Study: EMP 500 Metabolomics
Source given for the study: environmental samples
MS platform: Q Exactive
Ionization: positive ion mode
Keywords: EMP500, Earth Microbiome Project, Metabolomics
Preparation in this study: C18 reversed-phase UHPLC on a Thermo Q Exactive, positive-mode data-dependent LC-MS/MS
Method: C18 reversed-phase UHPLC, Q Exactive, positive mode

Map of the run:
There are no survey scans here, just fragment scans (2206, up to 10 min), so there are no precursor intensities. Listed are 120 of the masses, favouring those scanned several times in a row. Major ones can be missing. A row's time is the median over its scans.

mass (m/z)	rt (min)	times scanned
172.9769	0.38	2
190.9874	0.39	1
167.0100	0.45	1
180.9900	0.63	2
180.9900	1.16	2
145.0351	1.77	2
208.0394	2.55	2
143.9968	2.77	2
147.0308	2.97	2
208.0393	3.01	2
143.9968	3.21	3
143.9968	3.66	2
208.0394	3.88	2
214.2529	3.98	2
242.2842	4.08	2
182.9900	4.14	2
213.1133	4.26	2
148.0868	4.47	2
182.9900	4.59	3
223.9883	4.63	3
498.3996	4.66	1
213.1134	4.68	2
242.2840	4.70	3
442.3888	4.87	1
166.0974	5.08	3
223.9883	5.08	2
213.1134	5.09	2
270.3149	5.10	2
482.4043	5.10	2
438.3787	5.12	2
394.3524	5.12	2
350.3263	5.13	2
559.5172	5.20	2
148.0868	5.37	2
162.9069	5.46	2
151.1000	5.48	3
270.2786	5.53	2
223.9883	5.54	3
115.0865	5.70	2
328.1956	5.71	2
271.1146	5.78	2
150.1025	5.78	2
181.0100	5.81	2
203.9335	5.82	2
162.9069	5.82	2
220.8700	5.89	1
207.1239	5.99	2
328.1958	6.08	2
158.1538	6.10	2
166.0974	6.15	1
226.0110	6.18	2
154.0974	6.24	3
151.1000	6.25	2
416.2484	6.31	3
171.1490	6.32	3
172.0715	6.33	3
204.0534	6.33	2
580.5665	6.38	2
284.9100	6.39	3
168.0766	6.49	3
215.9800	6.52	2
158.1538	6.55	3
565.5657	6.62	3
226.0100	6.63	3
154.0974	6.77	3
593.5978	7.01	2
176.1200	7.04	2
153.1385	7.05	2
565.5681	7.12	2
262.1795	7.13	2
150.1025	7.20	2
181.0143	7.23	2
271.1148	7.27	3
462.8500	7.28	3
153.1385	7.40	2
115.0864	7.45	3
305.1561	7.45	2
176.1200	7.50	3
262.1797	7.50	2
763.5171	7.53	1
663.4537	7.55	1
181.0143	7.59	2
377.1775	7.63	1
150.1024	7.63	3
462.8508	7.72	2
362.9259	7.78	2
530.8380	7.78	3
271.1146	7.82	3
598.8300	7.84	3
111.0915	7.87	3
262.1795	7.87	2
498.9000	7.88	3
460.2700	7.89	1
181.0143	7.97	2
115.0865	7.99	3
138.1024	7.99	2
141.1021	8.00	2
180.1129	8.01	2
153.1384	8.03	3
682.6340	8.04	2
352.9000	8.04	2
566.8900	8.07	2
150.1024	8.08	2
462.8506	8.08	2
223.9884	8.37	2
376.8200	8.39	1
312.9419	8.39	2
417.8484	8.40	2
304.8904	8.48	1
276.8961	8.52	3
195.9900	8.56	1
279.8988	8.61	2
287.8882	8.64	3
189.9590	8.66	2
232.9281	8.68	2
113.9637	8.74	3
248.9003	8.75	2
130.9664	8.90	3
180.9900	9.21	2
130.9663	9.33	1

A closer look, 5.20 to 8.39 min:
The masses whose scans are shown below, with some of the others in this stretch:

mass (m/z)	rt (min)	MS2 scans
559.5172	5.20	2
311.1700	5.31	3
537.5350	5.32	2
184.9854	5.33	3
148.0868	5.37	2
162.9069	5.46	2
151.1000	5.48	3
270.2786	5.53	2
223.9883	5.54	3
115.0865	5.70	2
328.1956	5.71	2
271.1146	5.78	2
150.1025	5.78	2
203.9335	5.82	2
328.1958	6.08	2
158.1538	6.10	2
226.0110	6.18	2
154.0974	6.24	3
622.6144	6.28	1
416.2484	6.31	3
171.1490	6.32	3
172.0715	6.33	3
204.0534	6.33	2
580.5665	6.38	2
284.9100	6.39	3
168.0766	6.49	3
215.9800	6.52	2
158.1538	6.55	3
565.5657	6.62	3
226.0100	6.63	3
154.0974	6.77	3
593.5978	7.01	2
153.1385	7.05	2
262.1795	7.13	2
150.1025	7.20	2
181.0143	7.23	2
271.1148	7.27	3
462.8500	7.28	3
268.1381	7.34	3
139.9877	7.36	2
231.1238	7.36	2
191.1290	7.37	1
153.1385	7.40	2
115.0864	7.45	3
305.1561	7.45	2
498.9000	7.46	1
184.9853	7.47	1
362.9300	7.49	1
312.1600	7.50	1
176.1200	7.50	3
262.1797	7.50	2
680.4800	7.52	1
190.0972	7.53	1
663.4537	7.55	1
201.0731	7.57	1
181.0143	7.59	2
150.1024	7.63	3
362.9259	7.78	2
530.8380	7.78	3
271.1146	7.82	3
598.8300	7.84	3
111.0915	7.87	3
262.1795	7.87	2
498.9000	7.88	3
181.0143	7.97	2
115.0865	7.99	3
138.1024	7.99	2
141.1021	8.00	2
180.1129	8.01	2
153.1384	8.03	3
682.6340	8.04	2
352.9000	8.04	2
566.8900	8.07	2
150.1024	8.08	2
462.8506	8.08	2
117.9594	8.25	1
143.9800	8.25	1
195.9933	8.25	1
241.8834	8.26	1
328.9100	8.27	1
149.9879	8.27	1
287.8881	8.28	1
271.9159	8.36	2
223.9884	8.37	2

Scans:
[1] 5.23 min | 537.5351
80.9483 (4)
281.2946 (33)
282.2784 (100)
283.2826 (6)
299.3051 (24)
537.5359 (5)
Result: Tentatively N-[2-(hexadecanoylamino)ethyl]hexadecanamide, CCCCCCCCCCCCCCCC(=O)NCCNC(=O)CCCCCCCCCCCCCCC or a related isomer (C34H68N2O2, [M+H]+). Estimated probability 0.68. Likely class: Fatty Acyls.
Assigned peaks: 537.5359 C34H69N2O2+ (precursor); 299.3051 C18H39N2O+; 282.2784 C18H36NO+; 281.2946 C18H37N2+

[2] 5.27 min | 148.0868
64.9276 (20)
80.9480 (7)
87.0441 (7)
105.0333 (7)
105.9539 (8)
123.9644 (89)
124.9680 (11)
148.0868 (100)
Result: Best ion formula, uncertain: C8H10N3+. A better scan would help confirm this. Some main peaks are unassigned, so the spectrum may be mixed.

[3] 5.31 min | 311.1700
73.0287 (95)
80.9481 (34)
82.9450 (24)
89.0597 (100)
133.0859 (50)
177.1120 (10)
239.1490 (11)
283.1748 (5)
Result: Tentatively O=COCCOCCOCCOCCOCCOCCO or a related isomer (C13H26O8, [M+H]+). Estimated probability 0.52.
Assigned peaks: 283.1748 C12H27O7+ (loss of CO); 239.1490 C10H23O6+ (loss of C3H4O2); 177.1120 C8H17O4+; 89.0597 C4H9O2+; 73.0287 C3H5O2+
Possible structures for C13H26O8 [M+H]+ (probability): O=COCCOCCOCCOCCOCCOCCO 46%; other 54%

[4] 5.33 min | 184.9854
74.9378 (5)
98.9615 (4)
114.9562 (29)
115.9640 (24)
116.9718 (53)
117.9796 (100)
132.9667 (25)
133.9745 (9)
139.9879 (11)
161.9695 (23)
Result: Reads as inorganic or metal-containing ion. Estimated probability 0.80.

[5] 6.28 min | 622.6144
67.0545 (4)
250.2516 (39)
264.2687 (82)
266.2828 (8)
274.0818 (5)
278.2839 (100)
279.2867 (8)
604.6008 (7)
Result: Tentatively the lipid Cer 40:1;O2 (C40H79NO3, [M+H]+). Estimated probability 0.57.
Assigned peaks: 604.6008 C40H78NO2+ (loss of H2O); 278.2839 C19H36N+; 266.2828 C18H36N+; 264.2687 C18H34N+; 250.2516 C17H32N+; 67.0545 C5H7+

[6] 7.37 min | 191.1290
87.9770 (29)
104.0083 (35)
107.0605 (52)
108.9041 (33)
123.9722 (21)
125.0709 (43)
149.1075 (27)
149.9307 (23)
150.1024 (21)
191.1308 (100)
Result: Fragments with one fitting formula: 150.1024 C8H12N3+, 149.1075 C9H13N2+, 107.0605 C6H7N2+. No confident formula. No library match.

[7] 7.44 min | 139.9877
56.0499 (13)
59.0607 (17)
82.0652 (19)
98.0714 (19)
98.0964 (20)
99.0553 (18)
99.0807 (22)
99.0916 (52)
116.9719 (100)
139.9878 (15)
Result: Reads as inorganic or metal-containing ion. A better scan would help confirm this. Estimated probability 0.78.

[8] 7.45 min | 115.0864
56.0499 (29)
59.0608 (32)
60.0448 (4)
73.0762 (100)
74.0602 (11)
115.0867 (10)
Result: Ion C5H11N2O+, likely [M+H]+ of C5H10N2O; structure open. Estimated probability 0.90.
Assigned peaks: 115.0867 C5H11N2O+ (precursor); 74.0602 C3H8NO+ (loss of C2H3N); 73.0762 C3H9N2+ (loss of C2H2O); 60.0448 C2H6NO+ (loss of C3H5N); 59.0608 C2H7N2+ (loss of C3H4O); 56.0499 C3H6N+ (loss of C2H5NO)
Possible structures for C5H10N2O [M+H]+ (probability): N-(1-aminopropylidene)acetamide, CCC(N)=NC(C)=O 10%; N-ethanimidoyl-N-methylacetamide, CC(=N)N(C)C(C)=O 5%; other 85%

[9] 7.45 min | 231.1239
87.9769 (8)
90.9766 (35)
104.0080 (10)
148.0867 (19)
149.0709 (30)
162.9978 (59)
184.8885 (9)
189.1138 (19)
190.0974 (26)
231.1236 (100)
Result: The ion is C12H15N4O+. A better scan would help confirm this.

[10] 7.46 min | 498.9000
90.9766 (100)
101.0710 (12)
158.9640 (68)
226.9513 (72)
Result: Reads as salt cluster ion. Estimated probability 0.96.

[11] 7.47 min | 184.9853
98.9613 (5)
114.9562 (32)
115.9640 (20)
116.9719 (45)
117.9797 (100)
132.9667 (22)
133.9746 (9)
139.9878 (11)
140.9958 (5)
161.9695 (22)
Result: Reads as inorganic or metal-containing ion. Estimated probability 0.80.

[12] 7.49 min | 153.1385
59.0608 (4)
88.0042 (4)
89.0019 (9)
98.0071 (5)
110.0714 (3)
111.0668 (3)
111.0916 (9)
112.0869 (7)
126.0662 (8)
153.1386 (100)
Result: Best ion formula, uncertain: C9H17N2+.

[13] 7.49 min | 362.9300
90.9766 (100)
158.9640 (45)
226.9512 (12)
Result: Reads as salt cluster ion. Estimated probability 0.97.

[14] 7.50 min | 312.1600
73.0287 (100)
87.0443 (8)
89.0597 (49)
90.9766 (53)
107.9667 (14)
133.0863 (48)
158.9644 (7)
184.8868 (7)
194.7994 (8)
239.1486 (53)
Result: Fragments with one fitting formula: 89.0597 C4H9O2+, 87.0443 C4H7O2+, 73.0287 C3H5O2+. Often a marker: 89.0597 (polyethylene glycol unit); isomers are possible. No confident formula. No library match.

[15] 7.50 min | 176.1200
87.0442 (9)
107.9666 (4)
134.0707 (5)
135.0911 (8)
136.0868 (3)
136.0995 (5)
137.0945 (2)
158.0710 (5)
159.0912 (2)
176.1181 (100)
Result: Best ion formula, uncertain: C10H14N3+.

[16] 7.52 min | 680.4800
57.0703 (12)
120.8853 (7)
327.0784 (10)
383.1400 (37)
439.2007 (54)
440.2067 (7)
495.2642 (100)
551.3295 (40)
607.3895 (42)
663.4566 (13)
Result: [M+NH4]+ of C42H63O4P, probably Tris(2,4-di-tert-butylphenyl)phosphate, CC(C)(C)c1ccc(OP(=O)(Oc2ccc(C(C)(C)C)cc2C(C)(C)C)Oc2ccc(C(C)(C)C)cc2C(C)(C)C)c(C(C)(C)C)c1. Estimated probability 0.84. Likely class: Organic phosphoric acids and derivatives.
Assigned peaks: 663.4566 C42H64O4P+ (loss of NH3); 607.3895 C38H56O4P+ (loss of C4H11N); 551.3295 C34H48O4P+; 495.2642 C30H40O4P+; 439.2007 C26H32O4P+; 383.1400 C22H24O4P+; 327.0784 C18H16O4P+; 57.0703 C4H9+ (*C(C)(C)C)
Possible structures for C42H63O4P [M+NH4]+ (probability): Tris(2,4-di-tert-butylphenyl)phosphate, CC(C)(C)c1ccc(OP(=O)(Oc2ccc(C(C)(C)C)cc2C(C)(C)C)Oc2ccc(C(C)(C)C)cc2C(C)(C)C)c(C(C)(C)C)c1 84%; other 16%

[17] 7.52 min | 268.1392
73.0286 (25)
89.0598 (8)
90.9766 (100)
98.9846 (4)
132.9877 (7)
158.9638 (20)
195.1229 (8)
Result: Fragments with one fitting formula: 89.0598 C4H9O2+, 73.0286 C3H5O2+. No confident formula. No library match.

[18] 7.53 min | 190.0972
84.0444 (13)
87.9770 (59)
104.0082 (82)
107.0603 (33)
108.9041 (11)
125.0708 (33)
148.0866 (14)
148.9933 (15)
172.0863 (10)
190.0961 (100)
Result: Best ion formula, uncertain: C10H12N3O+.

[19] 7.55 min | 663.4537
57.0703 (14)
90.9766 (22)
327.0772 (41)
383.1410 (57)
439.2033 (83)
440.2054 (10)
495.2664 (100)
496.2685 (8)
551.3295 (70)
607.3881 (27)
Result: Comes out with scan 16, and the two masses fit one molecule, C42H63O4P, as [M+NH4]+ there and [M+H]+ here. [M+H]+ of C42H63O4P, probably Tris(2,4-di-tert-butylphenyl)phosphate, CC(C)(C)c1ccc(OP(=O)(Oc2ccc(C(C)(C)C)cc2C(C)(C)C)Oc2ccc(C(C)(C)C)cc2C(C)(C)C)c(C(C)(C)C)c1. Estimated probability 0.80. Likely class: Organic phosphoric acids and derivatives.
Assigned peaks: 607.3881 C38H56O4P+ (loss of C4H8); 551.3295 C34H48O4P+; 495.2664 C30H40O4P+; 439.2033 C26H32O4P+; 383.1410 C22H24O4P+; 327.0772 C18H16O4P+; 57.0703 C4H9+ (*C(C)(C)C)
Possible structures for C42H63O4P [M+H]+ (probability): Tris(2,4-di-tert-butylphenyl)phosphate, CC(C)(C)c1ccc(OP(=O)(Oc2ccc(C(C)(C)C)cc2C(C)(C)C)Oc2ccc(C(C)(C)C)cc2C(C)(C)C)c(C(C)(C)C)c1 80%; other 20%

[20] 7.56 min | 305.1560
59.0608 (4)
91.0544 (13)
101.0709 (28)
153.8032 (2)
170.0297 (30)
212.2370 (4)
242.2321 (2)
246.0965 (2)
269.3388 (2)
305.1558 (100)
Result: The ion is C12H26NaO7+. Another ion of the same compound would help confirm this.

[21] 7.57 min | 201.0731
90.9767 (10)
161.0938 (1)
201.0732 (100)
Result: Best ion formula, uncertain: C7H14NaO5+. A better scan would help confirm this.

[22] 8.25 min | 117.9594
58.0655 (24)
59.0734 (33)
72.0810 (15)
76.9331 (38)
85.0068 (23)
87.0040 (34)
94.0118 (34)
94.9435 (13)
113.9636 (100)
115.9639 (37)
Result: No confident formula. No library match.

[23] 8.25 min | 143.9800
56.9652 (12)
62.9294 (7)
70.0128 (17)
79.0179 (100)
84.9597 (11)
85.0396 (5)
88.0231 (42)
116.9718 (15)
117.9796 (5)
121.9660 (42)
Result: Reads as inorganic or metal-containing ion. A better scan would help confirm this. Estimated probability 0.78.

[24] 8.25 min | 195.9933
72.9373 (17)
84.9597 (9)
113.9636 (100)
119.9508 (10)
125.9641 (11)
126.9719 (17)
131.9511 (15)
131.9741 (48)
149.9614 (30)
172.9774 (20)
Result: Reads as inorganic or metal-containing ion. Estimated probability 0.80.

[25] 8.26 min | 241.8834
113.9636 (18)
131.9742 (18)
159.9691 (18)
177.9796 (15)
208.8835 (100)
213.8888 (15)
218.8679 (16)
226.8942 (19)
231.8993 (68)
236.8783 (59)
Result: Reads as inorganic or metal-containing ion. Estimated probability 0.80.

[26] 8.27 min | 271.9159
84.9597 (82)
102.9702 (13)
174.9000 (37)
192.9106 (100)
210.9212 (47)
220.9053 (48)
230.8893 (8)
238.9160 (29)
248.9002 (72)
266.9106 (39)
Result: Reads as inorganic or metal-containing ion. Estimated probability 0.80.

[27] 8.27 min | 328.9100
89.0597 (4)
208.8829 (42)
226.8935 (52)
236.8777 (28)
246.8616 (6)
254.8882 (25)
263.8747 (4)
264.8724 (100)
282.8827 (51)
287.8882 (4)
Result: Reads as inorganic or metal-containing ion. Estimated probability 0.80.

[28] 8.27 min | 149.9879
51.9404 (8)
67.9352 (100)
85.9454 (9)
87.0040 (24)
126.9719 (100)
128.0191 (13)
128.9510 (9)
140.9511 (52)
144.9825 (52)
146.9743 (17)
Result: Reads as inorganic or metal-containing ion. Estimated probability 0.80.

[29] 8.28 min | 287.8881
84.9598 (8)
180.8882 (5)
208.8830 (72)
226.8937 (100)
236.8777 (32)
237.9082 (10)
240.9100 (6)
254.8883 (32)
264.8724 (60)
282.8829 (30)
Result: Reads as inorganic or metal-containing ion. Estimated probability 0.80.

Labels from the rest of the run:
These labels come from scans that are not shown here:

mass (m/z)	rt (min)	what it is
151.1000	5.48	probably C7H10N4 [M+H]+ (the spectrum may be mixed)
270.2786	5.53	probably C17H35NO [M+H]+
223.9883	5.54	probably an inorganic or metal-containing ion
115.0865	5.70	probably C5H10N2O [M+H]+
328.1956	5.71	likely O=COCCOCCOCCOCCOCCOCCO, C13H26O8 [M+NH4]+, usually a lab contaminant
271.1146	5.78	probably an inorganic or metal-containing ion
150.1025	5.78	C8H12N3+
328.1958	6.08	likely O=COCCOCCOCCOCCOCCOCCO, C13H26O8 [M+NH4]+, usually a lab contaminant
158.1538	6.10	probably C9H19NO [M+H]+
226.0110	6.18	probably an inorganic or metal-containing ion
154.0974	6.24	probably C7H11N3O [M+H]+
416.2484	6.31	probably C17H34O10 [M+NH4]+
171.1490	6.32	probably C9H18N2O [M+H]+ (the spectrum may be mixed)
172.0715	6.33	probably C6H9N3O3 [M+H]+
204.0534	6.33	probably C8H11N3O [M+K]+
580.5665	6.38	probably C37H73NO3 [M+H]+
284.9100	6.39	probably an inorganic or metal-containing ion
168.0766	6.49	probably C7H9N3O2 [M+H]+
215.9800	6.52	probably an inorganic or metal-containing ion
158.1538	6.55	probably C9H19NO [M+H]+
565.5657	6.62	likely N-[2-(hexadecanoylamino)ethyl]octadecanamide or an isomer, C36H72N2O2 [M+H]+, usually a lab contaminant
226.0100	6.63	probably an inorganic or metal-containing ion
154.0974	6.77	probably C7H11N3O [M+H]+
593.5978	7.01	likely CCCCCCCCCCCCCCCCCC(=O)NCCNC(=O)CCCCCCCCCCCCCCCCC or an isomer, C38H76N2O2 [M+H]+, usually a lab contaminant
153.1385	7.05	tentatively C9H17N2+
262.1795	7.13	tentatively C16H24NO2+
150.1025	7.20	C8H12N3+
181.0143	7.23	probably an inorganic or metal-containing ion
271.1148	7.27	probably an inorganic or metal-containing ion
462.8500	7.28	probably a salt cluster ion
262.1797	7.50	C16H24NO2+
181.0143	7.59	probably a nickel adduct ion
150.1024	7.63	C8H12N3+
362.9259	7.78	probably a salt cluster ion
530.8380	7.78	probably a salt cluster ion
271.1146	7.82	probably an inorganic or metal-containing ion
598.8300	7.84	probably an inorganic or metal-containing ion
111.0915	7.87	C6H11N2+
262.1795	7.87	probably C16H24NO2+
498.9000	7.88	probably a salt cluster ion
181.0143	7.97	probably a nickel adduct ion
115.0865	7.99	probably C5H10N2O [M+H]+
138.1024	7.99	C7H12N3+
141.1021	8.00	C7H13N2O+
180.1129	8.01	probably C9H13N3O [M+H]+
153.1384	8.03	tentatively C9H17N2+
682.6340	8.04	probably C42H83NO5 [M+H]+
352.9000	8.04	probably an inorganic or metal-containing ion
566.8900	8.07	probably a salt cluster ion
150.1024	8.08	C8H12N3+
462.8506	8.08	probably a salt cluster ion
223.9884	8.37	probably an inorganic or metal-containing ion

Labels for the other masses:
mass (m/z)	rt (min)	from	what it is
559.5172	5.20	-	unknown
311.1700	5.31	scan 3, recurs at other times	tentatively O=COCCOCCOCCOCCOCCOCCO or an isomer, C13H26O8 [M+H]+, usually a lab contaminant (perhaps background, or a peak's tail)
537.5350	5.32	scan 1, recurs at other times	tentatively N-[2-(hexadecanoylamino)ethyl]hexadecanamide or an isomer, C34H68N2O2 [M+H]+, usually a lab contaminant (perhaps background, or a peak's tail)
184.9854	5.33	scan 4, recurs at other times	probably an inorganic or metal-containing ion (perhaps background, or a peak's tail)
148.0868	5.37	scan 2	tentatively C8H10N3+ (the spectrum may be mixed)
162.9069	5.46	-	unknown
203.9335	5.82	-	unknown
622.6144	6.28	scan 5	tentatively Cer 40:1;O2, C40H79NO3 [M+H]+
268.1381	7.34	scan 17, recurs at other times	unknown (perhaps background, or a peak's tail)
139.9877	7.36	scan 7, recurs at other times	probably an inorganic or metal-containing ion (perhaps background, or a peak's tail)
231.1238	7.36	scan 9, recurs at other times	probably C12H15N4O+ (perhaps background, or a peak's tail)
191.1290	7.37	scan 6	unknown
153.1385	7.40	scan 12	tentatively C9H17N2+
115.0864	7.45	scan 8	probably C5H10N2O [M+H]+
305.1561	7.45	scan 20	probably C12H26NaO7+
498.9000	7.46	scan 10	probably a salt cluster ion
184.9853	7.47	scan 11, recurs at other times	probably an inorganic or metal-containing ion (perhaps background, or a peak's tail)
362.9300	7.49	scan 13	probably a salt cluster ion
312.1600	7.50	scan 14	unknown
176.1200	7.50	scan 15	tentatively C10H14N3+
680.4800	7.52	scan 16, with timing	probably [M+NH4]+ of the molecule that gives 663.4537 (likely Tris(2,4-di-tert-butylphenyl)phosphate), usually a lab contaminant
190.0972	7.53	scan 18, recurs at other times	tentatively C10H12N3O+ (perhaps background, or a peak's tail)
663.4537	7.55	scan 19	likely Tris(2,4-di-tert-butylphenyl)phosphate, C42H63O4P [M+H]+, usually a lab contaminant
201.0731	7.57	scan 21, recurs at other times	tentatively C7H14NaO5+ (perhaps background, or a peak's tail)
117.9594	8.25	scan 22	unknown
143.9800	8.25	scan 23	probably an inorganic or metal-containing ion
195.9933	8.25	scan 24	probably an inorganic or metal-containing ion
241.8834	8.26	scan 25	probably an inorganic or metal-containing ion
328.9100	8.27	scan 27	probably an inorganic or metal-containing ion
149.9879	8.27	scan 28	probably an inorganic or metal-containing ion
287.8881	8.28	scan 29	probably an inorganic or metal-containing ion
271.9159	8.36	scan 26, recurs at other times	probably an inorganic or metal-containing ion (perhaps background, or a peak's tail)

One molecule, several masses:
- At 7.55 min, 2 masses probably come from one molecule, likely Tris(2,4-di-tert-butylphenyl)phosphate (C42H63O4P), usually a lab contaminant: 663.4537 [M+H]+ and 680.4800 [M+NH4]+.